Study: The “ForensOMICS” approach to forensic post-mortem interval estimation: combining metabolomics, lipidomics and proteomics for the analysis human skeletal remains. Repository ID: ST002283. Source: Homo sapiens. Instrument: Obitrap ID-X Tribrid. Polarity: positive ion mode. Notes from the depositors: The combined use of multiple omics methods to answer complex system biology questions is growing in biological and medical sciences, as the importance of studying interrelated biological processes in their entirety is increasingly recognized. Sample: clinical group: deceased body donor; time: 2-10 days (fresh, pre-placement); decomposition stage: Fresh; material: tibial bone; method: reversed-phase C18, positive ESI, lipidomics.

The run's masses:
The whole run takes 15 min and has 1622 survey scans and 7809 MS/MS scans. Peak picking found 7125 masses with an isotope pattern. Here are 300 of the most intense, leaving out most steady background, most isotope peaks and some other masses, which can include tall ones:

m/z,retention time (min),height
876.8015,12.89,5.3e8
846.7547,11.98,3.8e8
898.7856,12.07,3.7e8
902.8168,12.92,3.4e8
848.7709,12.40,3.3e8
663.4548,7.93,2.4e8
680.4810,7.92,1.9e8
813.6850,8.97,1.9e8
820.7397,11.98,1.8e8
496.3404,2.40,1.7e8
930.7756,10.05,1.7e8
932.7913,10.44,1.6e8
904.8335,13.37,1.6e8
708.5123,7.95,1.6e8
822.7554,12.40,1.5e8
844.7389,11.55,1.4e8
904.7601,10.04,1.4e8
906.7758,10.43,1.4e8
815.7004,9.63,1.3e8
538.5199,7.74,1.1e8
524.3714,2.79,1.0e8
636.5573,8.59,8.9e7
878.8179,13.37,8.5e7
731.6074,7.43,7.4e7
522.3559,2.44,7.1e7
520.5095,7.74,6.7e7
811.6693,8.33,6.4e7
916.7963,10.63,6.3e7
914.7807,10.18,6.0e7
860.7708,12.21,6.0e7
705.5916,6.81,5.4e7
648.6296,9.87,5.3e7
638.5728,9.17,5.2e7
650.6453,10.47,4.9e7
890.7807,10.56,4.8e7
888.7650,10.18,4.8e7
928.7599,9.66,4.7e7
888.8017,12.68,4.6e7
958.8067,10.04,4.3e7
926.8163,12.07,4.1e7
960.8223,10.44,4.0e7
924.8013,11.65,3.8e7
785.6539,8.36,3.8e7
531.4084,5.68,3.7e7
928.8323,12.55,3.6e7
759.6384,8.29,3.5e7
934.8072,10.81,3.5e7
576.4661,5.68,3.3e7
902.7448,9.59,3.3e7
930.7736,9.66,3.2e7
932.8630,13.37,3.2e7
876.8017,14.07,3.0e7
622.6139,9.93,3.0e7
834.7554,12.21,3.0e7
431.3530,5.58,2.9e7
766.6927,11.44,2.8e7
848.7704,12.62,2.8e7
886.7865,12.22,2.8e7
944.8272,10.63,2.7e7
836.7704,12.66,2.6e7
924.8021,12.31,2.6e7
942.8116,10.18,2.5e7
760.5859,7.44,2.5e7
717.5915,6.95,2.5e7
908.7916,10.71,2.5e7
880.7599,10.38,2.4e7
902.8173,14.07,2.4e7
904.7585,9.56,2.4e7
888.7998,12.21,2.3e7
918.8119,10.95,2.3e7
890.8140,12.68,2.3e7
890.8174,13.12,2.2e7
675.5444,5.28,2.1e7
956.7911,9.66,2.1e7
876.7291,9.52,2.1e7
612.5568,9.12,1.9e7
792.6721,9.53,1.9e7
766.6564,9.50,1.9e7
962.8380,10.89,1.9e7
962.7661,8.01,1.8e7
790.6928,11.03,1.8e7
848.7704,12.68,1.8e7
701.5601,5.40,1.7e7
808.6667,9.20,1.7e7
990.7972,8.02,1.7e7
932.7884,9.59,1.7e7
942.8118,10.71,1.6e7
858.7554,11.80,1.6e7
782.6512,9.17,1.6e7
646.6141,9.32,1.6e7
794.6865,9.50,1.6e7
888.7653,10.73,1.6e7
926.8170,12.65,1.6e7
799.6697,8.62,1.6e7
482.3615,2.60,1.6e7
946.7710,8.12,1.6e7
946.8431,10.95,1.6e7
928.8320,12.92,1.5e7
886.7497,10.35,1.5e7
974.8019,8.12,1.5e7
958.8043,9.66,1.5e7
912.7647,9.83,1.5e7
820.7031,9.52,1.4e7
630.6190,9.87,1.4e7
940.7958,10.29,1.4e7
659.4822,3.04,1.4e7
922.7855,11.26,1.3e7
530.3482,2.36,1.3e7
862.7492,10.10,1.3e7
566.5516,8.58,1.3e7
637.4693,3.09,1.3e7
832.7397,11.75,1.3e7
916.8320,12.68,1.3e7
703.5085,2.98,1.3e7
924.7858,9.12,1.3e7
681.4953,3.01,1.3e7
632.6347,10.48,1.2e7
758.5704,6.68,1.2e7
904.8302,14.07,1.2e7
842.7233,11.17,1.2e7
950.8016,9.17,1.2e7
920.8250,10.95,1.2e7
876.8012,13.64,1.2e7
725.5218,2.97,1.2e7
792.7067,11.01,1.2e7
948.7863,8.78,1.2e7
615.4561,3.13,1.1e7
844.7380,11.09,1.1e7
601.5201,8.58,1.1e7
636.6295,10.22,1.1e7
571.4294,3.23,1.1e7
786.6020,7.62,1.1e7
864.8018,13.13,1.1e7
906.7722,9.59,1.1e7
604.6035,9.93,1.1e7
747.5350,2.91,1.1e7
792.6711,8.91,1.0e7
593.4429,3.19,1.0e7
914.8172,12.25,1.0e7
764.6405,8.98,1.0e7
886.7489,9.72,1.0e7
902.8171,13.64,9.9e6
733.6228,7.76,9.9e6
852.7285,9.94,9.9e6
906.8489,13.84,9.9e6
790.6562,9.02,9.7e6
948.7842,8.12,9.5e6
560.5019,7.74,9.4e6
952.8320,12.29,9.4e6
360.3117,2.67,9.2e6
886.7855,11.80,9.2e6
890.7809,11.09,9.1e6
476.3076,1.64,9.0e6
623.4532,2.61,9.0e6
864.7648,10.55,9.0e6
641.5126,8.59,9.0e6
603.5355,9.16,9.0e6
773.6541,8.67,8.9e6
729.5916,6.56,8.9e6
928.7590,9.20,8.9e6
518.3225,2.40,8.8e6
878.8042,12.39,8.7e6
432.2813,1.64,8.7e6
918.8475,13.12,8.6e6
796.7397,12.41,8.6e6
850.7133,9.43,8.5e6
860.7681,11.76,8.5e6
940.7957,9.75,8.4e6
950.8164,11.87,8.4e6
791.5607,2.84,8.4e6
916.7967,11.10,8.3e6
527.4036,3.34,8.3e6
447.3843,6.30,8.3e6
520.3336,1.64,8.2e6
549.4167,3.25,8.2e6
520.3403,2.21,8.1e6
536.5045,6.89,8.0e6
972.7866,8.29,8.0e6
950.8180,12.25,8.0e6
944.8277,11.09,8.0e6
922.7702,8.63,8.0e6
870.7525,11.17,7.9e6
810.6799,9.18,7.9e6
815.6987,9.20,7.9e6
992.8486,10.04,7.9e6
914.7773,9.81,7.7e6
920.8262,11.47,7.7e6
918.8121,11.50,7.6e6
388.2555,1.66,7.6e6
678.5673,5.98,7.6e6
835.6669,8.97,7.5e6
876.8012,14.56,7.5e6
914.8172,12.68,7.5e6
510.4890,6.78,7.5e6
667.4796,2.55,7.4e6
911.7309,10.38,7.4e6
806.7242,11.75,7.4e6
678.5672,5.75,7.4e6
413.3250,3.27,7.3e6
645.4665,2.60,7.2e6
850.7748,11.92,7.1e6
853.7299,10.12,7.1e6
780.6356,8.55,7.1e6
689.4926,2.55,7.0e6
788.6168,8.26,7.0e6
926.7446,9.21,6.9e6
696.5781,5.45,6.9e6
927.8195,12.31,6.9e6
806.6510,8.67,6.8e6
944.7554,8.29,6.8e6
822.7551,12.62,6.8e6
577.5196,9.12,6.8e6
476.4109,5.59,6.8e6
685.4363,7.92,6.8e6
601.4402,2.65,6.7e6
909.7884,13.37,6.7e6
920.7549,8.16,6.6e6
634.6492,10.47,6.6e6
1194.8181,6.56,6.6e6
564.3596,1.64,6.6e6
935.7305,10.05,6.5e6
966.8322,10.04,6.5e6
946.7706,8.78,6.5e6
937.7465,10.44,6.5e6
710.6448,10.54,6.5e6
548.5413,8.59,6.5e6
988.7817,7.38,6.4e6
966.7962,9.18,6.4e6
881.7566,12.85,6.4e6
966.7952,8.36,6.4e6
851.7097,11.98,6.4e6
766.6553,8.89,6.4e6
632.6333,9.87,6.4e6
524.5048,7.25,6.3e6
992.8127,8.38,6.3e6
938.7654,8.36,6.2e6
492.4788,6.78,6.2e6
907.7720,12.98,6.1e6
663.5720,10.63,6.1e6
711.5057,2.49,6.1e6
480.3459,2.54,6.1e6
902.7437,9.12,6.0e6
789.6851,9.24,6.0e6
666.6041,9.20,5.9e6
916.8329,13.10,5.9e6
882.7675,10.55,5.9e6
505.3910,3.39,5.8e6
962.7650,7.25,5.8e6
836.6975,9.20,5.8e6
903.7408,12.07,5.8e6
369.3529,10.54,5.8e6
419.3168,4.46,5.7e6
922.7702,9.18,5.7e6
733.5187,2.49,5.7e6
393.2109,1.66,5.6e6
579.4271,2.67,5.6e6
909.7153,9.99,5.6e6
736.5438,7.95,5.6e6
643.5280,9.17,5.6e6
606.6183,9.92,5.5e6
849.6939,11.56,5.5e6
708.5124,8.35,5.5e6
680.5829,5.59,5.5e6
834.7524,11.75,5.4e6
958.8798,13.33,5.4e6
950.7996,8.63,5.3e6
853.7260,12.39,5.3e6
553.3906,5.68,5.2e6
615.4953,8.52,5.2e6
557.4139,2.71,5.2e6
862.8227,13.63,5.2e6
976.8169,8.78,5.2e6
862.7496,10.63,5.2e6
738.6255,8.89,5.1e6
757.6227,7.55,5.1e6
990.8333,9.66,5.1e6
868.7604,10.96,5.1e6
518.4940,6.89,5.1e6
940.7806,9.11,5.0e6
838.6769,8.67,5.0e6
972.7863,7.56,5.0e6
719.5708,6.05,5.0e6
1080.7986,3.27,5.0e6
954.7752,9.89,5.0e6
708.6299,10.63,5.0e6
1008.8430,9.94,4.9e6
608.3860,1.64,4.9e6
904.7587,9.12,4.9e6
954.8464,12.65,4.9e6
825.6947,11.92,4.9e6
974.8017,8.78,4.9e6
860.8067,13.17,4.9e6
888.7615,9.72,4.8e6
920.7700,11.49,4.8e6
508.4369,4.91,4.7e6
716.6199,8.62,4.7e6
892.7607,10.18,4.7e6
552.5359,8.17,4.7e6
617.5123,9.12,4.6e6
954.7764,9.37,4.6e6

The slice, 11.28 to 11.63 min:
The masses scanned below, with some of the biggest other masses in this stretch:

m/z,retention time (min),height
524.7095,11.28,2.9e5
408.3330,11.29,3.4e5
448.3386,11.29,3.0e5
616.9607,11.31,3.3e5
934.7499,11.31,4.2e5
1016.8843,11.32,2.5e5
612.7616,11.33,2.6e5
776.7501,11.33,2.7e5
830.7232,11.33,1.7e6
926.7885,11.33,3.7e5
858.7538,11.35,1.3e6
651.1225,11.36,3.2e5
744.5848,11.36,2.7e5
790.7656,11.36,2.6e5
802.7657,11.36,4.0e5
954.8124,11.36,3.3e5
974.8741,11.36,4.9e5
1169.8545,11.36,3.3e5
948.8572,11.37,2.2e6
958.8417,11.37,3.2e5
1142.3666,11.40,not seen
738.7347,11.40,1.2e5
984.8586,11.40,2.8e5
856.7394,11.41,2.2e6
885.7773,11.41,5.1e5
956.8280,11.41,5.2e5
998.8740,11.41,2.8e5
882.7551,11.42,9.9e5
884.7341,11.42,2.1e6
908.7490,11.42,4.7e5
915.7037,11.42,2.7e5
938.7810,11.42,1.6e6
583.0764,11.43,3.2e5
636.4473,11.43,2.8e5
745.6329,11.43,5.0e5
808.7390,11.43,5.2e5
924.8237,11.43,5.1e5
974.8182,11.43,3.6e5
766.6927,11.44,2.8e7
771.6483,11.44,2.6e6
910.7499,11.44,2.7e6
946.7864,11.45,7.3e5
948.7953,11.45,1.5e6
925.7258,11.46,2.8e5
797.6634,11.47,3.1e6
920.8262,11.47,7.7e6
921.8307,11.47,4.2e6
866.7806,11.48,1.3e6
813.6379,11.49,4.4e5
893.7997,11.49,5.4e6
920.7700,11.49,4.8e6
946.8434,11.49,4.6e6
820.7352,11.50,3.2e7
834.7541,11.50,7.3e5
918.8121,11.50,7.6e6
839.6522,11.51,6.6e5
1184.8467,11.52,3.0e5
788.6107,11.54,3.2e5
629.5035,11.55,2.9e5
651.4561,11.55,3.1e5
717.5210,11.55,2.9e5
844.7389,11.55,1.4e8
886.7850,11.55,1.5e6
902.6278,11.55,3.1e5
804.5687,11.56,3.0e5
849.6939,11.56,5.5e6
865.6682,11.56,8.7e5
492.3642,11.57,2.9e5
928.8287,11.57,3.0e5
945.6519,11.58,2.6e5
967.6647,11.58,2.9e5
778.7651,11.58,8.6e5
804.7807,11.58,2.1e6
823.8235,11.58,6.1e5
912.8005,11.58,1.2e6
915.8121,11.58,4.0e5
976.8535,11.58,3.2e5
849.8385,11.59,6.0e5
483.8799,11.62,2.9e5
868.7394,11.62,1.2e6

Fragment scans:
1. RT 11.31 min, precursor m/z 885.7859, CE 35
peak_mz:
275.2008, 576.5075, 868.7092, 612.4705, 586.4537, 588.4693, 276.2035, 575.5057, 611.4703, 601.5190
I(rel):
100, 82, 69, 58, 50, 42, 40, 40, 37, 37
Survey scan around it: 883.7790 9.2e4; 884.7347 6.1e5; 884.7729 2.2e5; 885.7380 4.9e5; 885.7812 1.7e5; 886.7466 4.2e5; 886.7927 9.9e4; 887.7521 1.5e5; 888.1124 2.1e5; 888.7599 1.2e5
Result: Formula: undetermined. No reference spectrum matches. The spectrum may be mixed.

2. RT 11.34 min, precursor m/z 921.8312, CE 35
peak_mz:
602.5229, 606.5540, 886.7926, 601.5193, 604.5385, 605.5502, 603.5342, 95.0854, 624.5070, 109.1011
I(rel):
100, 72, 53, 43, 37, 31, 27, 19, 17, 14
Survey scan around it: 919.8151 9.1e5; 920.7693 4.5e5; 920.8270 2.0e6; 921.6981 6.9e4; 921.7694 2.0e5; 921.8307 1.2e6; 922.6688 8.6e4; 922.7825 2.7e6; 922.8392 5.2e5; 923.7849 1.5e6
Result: Mass differences fit H2O + NH3 to 886.7926. Composition C57H110NO7+; not identified further. What was isolated is the M+1 isotope of that ion.

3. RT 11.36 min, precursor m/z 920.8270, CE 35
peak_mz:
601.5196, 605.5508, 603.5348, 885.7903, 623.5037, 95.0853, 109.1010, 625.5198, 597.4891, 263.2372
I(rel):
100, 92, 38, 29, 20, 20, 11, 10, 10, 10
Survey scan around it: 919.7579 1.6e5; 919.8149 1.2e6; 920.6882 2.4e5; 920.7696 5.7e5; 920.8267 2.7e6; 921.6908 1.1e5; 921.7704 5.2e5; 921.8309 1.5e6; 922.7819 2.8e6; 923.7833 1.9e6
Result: Mass differences fit H2O + NH3 to 885.7903. Composition C57H110NO7+; not identified further.

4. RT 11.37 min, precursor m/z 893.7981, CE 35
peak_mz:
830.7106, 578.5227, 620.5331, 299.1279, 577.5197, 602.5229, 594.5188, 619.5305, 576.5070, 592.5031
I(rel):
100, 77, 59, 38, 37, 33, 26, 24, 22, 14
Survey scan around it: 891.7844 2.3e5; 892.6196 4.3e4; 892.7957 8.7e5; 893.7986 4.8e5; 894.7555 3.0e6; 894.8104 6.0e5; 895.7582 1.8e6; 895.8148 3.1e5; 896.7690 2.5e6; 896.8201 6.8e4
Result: Composition C55H106NO7+; not identified further. What was isolated is the M+1 isotope of that ion.

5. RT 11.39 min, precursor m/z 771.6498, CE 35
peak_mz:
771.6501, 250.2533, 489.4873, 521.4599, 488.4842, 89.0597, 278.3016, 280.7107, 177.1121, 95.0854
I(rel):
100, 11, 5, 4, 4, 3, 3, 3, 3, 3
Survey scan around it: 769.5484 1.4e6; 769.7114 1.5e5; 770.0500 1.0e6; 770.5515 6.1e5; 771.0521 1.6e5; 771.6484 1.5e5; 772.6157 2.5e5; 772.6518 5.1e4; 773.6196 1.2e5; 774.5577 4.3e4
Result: Composition C47H88NaO6+; not identified further. This ion alone may not settle the call. The spectrum may be mixed.

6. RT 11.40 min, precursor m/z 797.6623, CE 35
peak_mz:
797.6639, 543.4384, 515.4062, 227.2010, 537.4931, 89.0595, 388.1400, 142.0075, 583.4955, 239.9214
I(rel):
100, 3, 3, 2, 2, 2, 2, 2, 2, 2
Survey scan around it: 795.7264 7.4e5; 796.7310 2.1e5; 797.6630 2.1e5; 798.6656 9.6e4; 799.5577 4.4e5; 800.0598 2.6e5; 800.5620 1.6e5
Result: Likely formula C49H90O6 ([M+Na]+, ion C49H90NaO6+). A better scan would help confirm this.

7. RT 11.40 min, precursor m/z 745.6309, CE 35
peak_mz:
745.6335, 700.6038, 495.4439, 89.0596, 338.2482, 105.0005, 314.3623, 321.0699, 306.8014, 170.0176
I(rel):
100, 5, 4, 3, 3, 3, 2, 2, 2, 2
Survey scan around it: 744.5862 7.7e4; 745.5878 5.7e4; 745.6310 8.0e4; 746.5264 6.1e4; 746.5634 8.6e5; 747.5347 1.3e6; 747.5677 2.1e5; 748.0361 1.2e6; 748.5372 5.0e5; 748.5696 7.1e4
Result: Composition C45H86NaO6+; not identified further. A better scan would help confirm this.

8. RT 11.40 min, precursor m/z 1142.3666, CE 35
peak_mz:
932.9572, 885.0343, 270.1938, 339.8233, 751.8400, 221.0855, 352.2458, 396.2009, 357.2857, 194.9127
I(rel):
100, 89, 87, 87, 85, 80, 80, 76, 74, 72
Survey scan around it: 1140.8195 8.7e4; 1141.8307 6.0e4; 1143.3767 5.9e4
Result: Reads as siloxane background ion. A better scan would help confirm this.

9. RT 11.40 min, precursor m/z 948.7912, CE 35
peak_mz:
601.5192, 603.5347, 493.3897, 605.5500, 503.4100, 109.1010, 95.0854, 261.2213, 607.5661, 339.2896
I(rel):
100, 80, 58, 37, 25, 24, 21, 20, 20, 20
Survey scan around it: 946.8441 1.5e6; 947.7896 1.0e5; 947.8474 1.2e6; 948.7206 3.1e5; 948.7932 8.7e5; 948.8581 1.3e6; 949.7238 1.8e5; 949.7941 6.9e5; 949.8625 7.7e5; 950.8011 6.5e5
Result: Best ion formula, uncertain: C61H104NO6+. The spectrum may be mixed.

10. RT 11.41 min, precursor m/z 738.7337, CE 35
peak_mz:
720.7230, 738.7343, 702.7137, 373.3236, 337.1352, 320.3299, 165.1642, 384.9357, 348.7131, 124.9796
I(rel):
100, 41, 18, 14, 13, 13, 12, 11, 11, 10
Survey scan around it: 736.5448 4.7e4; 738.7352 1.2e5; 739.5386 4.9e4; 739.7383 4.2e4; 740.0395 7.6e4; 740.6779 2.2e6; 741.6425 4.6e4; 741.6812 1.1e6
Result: Mass differences fit H2O to 720.7230. Assigned product ions: 720.7230 C47H94NO3+, 702.7137 C47H92NO2+, 320.3299 C22H42N+, 165.1642 C12H21+. Probably Cer 47:0;O3, C47H95NO4, as [M+H]+.

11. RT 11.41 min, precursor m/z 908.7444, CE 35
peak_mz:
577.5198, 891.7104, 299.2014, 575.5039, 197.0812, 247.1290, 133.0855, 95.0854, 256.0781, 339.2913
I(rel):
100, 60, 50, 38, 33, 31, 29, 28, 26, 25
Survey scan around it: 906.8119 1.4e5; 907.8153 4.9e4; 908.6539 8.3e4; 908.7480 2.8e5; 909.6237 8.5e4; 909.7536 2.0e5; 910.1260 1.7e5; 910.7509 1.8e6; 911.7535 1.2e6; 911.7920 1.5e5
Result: Low-mass fragments fit 133.0855 C6H13O3+, 95.0854 C7H11+. Often a marker: 133.0855 (polyethylene glycol unit); isomers are possible. Formula: undetermined. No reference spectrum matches.

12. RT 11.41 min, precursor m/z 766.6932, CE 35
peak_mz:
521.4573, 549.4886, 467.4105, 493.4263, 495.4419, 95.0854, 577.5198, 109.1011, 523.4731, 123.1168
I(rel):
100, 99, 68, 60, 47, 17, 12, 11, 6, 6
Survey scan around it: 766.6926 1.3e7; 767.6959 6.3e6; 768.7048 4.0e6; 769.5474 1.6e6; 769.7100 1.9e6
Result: triacylglycerol; TG 44:1; C47H88O6; [M+NH4]+.

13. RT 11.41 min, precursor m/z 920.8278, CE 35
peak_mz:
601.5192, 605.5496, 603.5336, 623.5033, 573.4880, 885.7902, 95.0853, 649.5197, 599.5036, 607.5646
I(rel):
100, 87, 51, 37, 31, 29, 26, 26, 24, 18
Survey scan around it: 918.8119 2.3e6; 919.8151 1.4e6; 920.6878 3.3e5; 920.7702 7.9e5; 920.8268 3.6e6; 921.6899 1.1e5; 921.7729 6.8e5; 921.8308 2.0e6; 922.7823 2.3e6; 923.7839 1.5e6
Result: Mass differences fit H2O + NH3 to 885.7902. Composition C57H110NO7+; not identified further.

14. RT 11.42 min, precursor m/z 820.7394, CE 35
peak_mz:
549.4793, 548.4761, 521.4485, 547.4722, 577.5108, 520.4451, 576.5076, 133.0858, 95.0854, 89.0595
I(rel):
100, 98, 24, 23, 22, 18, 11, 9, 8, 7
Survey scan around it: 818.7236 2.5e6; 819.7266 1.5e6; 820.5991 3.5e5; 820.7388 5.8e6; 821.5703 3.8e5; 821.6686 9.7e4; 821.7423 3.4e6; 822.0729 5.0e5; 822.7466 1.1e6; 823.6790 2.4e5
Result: Composition C51H98NO6+; not identified further.

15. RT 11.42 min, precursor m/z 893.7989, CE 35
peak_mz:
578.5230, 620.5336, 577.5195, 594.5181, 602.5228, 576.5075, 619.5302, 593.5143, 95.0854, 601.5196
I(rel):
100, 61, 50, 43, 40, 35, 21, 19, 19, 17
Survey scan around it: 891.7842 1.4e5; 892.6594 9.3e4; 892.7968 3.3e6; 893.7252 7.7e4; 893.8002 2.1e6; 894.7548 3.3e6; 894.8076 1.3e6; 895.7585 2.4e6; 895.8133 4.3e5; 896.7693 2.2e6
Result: Composition C55H106NO7+; not identified further. What was isolated is the M+1 isotope of that ion.

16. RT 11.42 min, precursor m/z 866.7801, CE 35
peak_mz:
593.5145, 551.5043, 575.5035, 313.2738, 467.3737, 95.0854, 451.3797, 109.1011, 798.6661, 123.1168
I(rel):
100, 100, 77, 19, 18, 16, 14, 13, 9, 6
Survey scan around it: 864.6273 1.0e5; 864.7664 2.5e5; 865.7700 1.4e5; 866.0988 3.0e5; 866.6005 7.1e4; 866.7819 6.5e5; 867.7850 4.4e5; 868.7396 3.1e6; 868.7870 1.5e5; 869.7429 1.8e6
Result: Best ion formula, uncertain: C53H104NO7+.

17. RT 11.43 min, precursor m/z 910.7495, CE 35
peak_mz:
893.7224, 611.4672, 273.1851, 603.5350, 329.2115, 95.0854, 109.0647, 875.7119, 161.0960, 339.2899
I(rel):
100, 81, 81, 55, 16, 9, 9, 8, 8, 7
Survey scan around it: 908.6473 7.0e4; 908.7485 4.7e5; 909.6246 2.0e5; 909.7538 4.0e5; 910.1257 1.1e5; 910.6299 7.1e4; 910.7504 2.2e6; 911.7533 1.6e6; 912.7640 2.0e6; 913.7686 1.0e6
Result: Mass differences fit NH3 to 893.7224. Best ion formula, uncertain: C57H100NO7+.

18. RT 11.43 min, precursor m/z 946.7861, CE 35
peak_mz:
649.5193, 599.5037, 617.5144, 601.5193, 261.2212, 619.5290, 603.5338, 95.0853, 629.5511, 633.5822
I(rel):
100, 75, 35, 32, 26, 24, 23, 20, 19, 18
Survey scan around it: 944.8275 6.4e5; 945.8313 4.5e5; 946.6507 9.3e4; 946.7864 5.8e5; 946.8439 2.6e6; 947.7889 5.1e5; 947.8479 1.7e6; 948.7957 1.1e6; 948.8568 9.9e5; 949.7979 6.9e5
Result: Best ion formula, uncertain: C61H104NO6+. The spectrum may be mixed.

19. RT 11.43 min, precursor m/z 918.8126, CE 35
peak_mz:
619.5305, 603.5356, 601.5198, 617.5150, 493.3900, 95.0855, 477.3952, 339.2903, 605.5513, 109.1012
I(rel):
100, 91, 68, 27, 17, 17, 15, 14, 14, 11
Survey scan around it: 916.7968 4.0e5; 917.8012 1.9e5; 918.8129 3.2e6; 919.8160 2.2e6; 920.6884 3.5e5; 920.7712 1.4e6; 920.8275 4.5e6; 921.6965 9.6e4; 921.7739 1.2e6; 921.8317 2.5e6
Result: Fragments: 619.5305 C39H71O5+, 617.5150 C39H69O5+, 603.5356 C39H71O4+, 601.5198 C39H69O4+, 493.3900 C30H53O5+, 95.0855 C7H11+. Likely formula C57H104O7 ([M+NH4]+, ion C57H108NO7+).

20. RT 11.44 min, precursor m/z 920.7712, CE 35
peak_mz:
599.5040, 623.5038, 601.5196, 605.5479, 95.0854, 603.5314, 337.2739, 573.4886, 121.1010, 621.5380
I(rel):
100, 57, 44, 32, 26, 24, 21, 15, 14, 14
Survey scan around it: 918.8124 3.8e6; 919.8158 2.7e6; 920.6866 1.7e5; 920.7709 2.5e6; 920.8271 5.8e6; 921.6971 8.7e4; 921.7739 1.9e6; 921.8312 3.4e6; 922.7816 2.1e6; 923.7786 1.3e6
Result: Best ion formula, uncertain: C59H102NO6+. The spectrum may be mixed.

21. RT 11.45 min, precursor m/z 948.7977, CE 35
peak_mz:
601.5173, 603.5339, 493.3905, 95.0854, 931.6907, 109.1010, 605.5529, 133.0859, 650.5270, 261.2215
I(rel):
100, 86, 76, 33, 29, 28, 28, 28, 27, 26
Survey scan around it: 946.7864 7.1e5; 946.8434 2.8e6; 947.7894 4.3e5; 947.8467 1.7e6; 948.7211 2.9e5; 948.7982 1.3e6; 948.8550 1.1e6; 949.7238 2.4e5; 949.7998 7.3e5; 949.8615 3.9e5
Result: Composition C61H106NO6+; not identified further. A better scan would help confirm this. The spectrum may be mixed.

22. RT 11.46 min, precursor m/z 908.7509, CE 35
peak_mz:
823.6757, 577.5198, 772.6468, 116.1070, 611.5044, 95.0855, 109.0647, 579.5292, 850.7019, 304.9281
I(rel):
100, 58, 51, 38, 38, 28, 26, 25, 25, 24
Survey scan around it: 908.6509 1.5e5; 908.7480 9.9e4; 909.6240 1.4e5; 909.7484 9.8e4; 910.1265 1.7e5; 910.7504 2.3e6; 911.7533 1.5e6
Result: Low-mass fragments fit 116.1070 C6H14NO+, 109.0647 C7H9O+, 95.0855 C7H11+. Formula: undetermined. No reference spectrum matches. The spectrum may be mixed.

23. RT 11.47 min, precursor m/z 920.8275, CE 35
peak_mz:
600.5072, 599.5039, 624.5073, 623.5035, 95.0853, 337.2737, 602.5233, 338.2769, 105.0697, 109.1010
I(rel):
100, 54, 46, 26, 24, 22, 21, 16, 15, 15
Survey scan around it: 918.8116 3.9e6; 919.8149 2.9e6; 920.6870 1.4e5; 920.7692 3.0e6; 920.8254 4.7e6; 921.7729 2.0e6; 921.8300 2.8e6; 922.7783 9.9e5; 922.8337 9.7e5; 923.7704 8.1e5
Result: Best ion formula, uncertain: C57H110NO7+. A better scan would help confirm this. Much of the strong signal is not assigned to this ion.

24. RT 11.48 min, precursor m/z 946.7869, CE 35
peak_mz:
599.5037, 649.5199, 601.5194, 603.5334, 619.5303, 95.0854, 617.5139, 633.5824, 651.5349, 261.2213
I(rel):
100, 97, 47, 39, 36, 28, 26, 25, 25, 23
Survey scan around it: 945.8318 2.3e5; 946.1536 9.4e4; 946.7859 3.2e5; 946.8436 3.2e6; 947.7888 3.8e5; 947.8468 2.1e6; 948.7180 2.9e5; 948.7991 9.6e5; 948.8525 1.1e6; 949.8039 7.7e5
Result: Fragment formulas: 649.5199 C43H69O4+, 601.5194 C39H69O4+, 599.5037 C39H67O4+. Best ion formula, uncertain: C61H104NO6+. The spectrum may be mixed.

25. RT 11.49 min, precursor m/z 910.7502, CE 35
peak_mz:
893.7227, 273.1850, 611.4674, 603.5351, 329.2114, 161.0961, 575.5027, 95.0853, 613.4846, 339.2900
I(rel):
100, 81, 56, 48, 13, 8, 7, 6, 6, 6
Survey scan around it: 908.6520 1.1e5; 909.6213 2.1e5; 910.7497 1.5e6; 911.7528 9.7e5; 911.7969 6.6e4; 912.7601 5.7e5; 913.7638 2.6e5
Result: Mass differences fit NH3 to 893.7227. Best ion formula, uncertain: C57H100NO7+.

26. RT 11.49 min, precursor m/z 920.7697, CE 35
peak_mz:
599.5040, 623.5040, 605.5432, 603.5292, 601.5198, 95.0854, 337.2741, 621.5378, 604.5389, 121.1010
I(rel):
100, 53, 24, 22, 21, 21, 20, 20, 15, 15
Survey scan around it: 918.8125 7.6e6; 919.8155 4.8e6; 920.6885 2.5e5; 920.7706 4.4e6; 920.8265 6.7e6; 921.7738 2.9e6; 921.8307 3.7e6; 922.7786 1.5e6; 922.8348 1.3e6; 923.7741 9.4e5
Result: Assigned product ions: 623.5040 C41H67O4+, 601.5198 C39H69O4+, 599.5040 C39H67O4+, 95.0854 C7H11+. Best ion formula, uncertain: C59H102NO6+. The spectrum may be mixed.

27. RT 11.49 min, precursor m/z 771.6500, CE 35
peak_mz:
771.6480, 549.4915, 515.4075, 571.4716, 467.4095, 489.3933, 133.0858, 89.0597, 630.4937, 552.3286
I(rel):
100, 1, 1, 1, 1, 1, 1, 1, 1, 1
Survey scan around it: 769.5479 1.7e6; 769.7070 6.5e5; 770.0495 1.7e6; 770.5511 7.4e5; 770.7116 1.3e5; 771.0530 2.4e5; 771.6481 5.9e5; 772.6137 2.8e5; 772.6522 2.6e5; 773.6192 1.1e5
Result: Comes out with scan 12, and together they fit one molecule, C47H88O6, as [M+NH4]+ there and [M+Na]+ here. That would make the ion C47H88NaO6+.

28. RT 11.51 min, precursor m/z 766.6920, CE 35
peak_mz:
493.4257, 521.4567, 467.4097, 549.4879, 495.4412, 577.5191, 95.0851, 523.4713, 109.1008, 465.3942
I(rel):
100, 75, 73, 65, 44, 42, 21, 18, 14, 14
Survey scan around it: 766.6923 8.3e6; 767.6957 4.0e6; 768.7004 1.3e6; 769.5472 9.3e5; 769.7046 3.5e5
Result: Lipid: TG 44:1 (C47H88O6, [M+NH4]+).

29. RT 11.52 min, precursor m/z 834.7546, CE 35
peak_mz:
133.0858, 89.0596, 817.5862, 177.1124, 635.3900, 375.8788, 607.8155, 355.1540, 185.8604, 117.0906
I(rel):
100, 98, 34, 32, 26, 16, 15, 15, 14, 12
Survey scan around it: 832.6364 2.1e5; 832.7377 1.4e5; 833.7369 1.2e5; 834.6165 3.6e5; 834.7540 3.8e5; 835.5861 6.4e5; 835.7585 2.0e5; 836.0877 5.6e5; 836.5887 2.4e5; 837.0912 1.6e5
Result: Best ion formula, uncertain: C52H100NO6+.

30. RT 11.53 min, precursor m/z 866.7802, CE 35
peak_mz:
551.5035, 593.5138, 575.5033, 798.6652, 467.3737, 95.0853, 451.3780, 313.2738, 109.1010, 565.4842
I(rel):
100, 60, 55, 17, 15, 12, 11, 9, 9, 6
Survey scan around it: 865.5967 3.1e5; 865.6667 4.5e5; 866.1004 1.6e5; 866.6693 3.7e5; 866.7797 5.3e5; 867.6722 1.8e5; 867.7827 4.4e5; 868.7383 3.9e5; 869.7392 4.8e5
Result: Best ion formula, uncertain: C53H104NO7+.

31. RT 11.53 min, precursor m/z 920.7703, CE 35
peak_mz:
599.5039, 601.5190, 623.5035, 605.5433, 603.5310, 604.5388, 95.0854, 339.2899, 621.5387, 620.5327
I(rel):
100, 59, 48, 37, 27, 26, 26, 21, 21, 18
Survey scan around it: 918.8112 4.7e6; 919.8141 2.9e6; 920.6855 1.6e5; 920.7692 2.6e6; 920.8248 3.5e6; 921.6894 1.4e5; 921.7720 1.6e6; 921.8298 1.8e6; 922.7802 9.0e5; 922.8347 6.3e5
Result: Assigned ions: 623.5035 C41H67O4+, 601.5190 C39H69O4+, 599.5039 C39H67O4+, 339.2899 C21H39O3+, 95.0854 C7H11+. Likely formula C59H98O6 ([M+NH4]+, ion C59H102NO6+).

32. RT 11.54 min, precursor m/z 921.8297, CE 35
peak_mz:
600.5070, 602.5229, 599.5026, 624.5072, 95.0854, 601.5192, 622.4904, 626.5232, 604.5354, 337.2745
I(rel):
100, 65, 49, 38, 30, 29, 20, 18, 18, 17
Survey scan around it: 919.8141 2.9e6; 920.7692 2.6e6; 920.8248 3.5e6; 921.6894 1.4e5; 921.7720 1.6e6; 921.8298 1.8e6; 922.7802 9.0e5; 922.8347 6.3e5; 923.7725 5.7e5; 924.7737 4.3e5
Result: Composition C57H110NO7+; not identified further. What was isolated is the M+1 isotope of that ion.

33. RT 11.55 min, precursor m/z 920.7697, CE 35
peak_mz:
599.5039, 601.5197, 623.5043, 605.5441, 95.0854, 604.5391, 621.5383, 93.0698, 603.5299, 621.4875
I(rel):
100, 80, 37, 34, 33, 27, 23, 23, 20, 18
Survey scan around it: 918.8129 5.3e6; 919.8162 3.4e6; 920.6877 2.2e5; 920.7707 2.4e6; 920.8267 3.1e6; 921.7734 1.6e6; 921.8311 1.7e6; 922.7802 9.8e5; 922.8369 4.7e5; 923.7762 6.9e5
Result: Peaks explained: 623.5043 C41H67O4+, 601.5197 C39H69O4+, 599.5039 C39H67O4+, 95.0854 C7H11+. Likely formula C59H98O6 ([M+NH4]+, ion C59H102NO6+).

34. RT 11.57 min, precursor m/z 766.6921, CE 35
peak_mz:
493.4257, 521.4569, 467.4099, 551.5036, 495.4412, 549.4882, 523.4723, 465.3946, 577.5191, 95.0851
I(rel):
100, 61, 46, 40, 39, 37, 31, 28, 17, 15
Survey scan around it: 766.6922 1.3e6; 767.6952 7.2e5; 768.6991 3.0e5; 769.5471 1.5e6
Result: Lipid: TG 44:1 (C47H88O6, [M+NH4]+). Sum composition; the individual chains are not resolved.

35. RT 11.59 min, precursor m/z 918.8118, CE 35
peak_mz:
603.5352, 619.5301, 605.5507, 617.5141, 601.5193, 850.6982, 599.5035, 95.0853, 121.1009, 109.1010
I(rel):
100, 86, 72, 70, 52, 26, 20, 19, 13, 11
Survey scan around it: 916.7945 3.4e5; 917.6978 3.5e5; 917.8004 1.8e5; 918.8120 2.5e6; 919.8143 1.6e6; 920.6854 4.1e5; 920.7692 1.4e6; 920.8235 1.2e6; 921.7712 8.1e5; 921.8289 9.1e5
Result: Likely formula C57H104O7 ([M+NH4]+, ion C57H108NO7+).

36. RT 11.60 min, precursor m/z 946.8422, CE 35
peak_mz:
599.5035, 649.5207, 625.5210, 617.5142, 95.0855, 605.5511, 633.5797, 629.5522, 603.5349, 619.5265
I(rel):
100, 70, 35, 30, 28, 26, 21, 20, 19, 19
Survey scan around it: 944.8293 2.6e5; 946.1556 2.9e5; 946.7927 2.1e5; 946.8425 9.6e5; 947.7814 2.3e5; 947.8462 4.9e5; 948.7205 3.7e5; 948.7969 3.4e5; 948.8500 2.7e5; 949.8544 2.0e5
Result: Composition C59H112NO7+; not identified further. A better scan would help confirm this. Much of the strong signal is not assigned to this ion.

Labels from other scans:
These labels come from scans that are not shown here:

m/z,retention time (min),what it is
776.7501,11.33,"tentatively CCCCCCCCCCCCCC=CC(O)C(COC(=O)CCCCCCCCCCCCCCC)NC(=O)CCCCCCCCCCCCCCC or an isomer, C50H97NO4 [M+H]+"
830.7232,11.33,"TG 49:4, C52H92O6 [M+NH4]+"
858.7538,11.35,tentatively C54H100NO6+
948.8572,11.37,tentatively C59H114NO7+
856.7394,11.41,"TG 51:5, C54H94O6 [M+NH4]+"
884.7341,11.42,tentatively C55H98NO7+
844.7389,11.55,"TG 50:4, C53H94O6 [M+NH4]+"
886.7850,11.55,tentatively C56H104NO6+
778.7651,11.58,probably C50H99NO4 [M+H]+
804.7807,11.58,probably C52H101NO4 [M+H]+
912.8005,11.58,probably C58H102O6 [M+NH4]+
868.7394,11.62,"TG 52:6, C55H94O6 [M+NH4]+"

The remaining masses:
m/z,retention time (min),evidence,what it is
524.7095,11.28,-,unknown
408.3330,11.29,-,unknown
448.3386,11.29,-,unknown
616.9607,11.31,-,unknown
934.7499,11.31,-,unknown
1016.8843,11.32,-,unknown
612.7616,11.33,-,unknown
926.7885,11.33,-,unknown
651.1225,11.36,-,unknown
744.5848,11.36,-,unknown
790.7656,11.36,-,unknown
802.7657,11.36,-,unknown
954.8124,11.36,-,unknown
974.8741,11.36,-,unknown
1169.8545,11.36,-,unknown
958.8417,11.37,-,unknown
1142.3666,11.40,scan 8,"probably a siloxane background ion (not in the survey scan, so doubtful)"
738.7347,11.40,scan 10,"likely Cer 47:0;O3, C47H95NO4 [M+H]+"
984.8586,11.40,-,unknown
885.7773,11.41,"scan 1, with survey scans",probably an isotope peak of 884.7716
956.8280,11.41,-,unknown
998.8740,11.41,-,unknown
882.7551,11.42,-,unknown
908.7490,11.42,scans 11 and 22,unknown
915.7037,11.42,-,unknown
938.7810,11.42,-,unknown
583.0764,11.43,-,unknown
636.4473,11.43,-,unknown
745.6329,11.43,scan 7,probably C45H86NaO6+
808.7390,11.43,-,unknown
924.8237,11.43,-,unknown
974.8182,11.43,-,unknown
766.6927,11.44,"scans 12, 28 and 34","TG 44:1, C47H88O6 [M+NH4]+"
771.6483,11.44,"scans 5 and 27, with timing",probably [M+Na]+ of the molecule that gives 766.6927 (TG 44:1)
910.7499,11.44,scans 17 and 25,tentatively C57H100NO7+
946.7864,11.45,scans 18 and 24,tentatively C61H104NO6+ (the spectrum may be mixed)
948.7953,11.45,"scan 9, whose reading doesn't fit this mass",unknown
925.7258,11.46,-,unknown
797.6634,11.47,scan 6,probably C49H90O6 [M+Na]+
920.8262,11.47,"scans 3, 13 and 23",C57H110NO7+
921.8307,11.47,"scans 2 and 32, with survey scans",probably an isotope peak of 920.8262
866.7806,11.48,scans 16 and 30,tentatively C53H104NO7+
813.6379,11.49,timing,probably [M+K]+ of the molecule that gives 797.6634 (C49H90O6)
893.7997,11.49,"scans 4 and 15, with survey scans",probably an isotope peak of 892.7964
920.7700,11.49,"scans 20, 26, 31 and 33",probably C59H98O6 [M+NH4]+
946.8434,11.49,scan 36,probably C59H112NO7+ (the spectrum may be mixed)
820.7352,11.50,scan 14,probably C51H98NO6+
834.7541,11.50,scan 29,tentatively C52H100NO6+
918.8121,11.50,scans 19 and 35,probably C57H104O7 [M+NH4]+
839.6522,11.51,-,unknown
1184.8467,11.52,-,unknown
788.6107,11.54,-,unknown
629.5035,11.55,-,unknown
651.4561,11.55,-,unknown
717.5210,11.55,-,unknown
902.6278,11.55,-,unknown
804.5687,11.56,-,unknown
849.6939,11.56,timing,probably [M+Na]+ of the molecule that gives 844.7389 (TG 50:4)
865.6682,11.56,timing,probably [M+K]+ of the molecule that gives 844.7389 (TG 50:4)
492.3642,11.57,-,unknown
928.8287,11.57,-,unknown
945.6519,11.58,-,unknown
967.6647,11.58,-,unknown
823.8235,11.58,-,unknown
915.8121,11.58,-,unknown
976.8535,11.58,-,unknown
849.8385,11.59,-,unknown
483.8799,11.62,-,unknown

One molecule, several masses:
- At 11.44 min, 2 masses probably come from one molecule, TG 44:1 (C47H88O6): 766.6927 [M+NH4]+ and 771.6483 [M+Na]+.
- At 11.47 min, 2 masses probably come from one molecule, C49H90O6: 797.6634 [M+Na]+ and 813.6379 [M+K]+.
- At 11.55 min, 3 masses probably come from one molecule, TG 50:4 (C53H94O6): 844.7389 [M+NH4]+, 849.6939 [M+Na]+ and 865.6682 [M+K]+.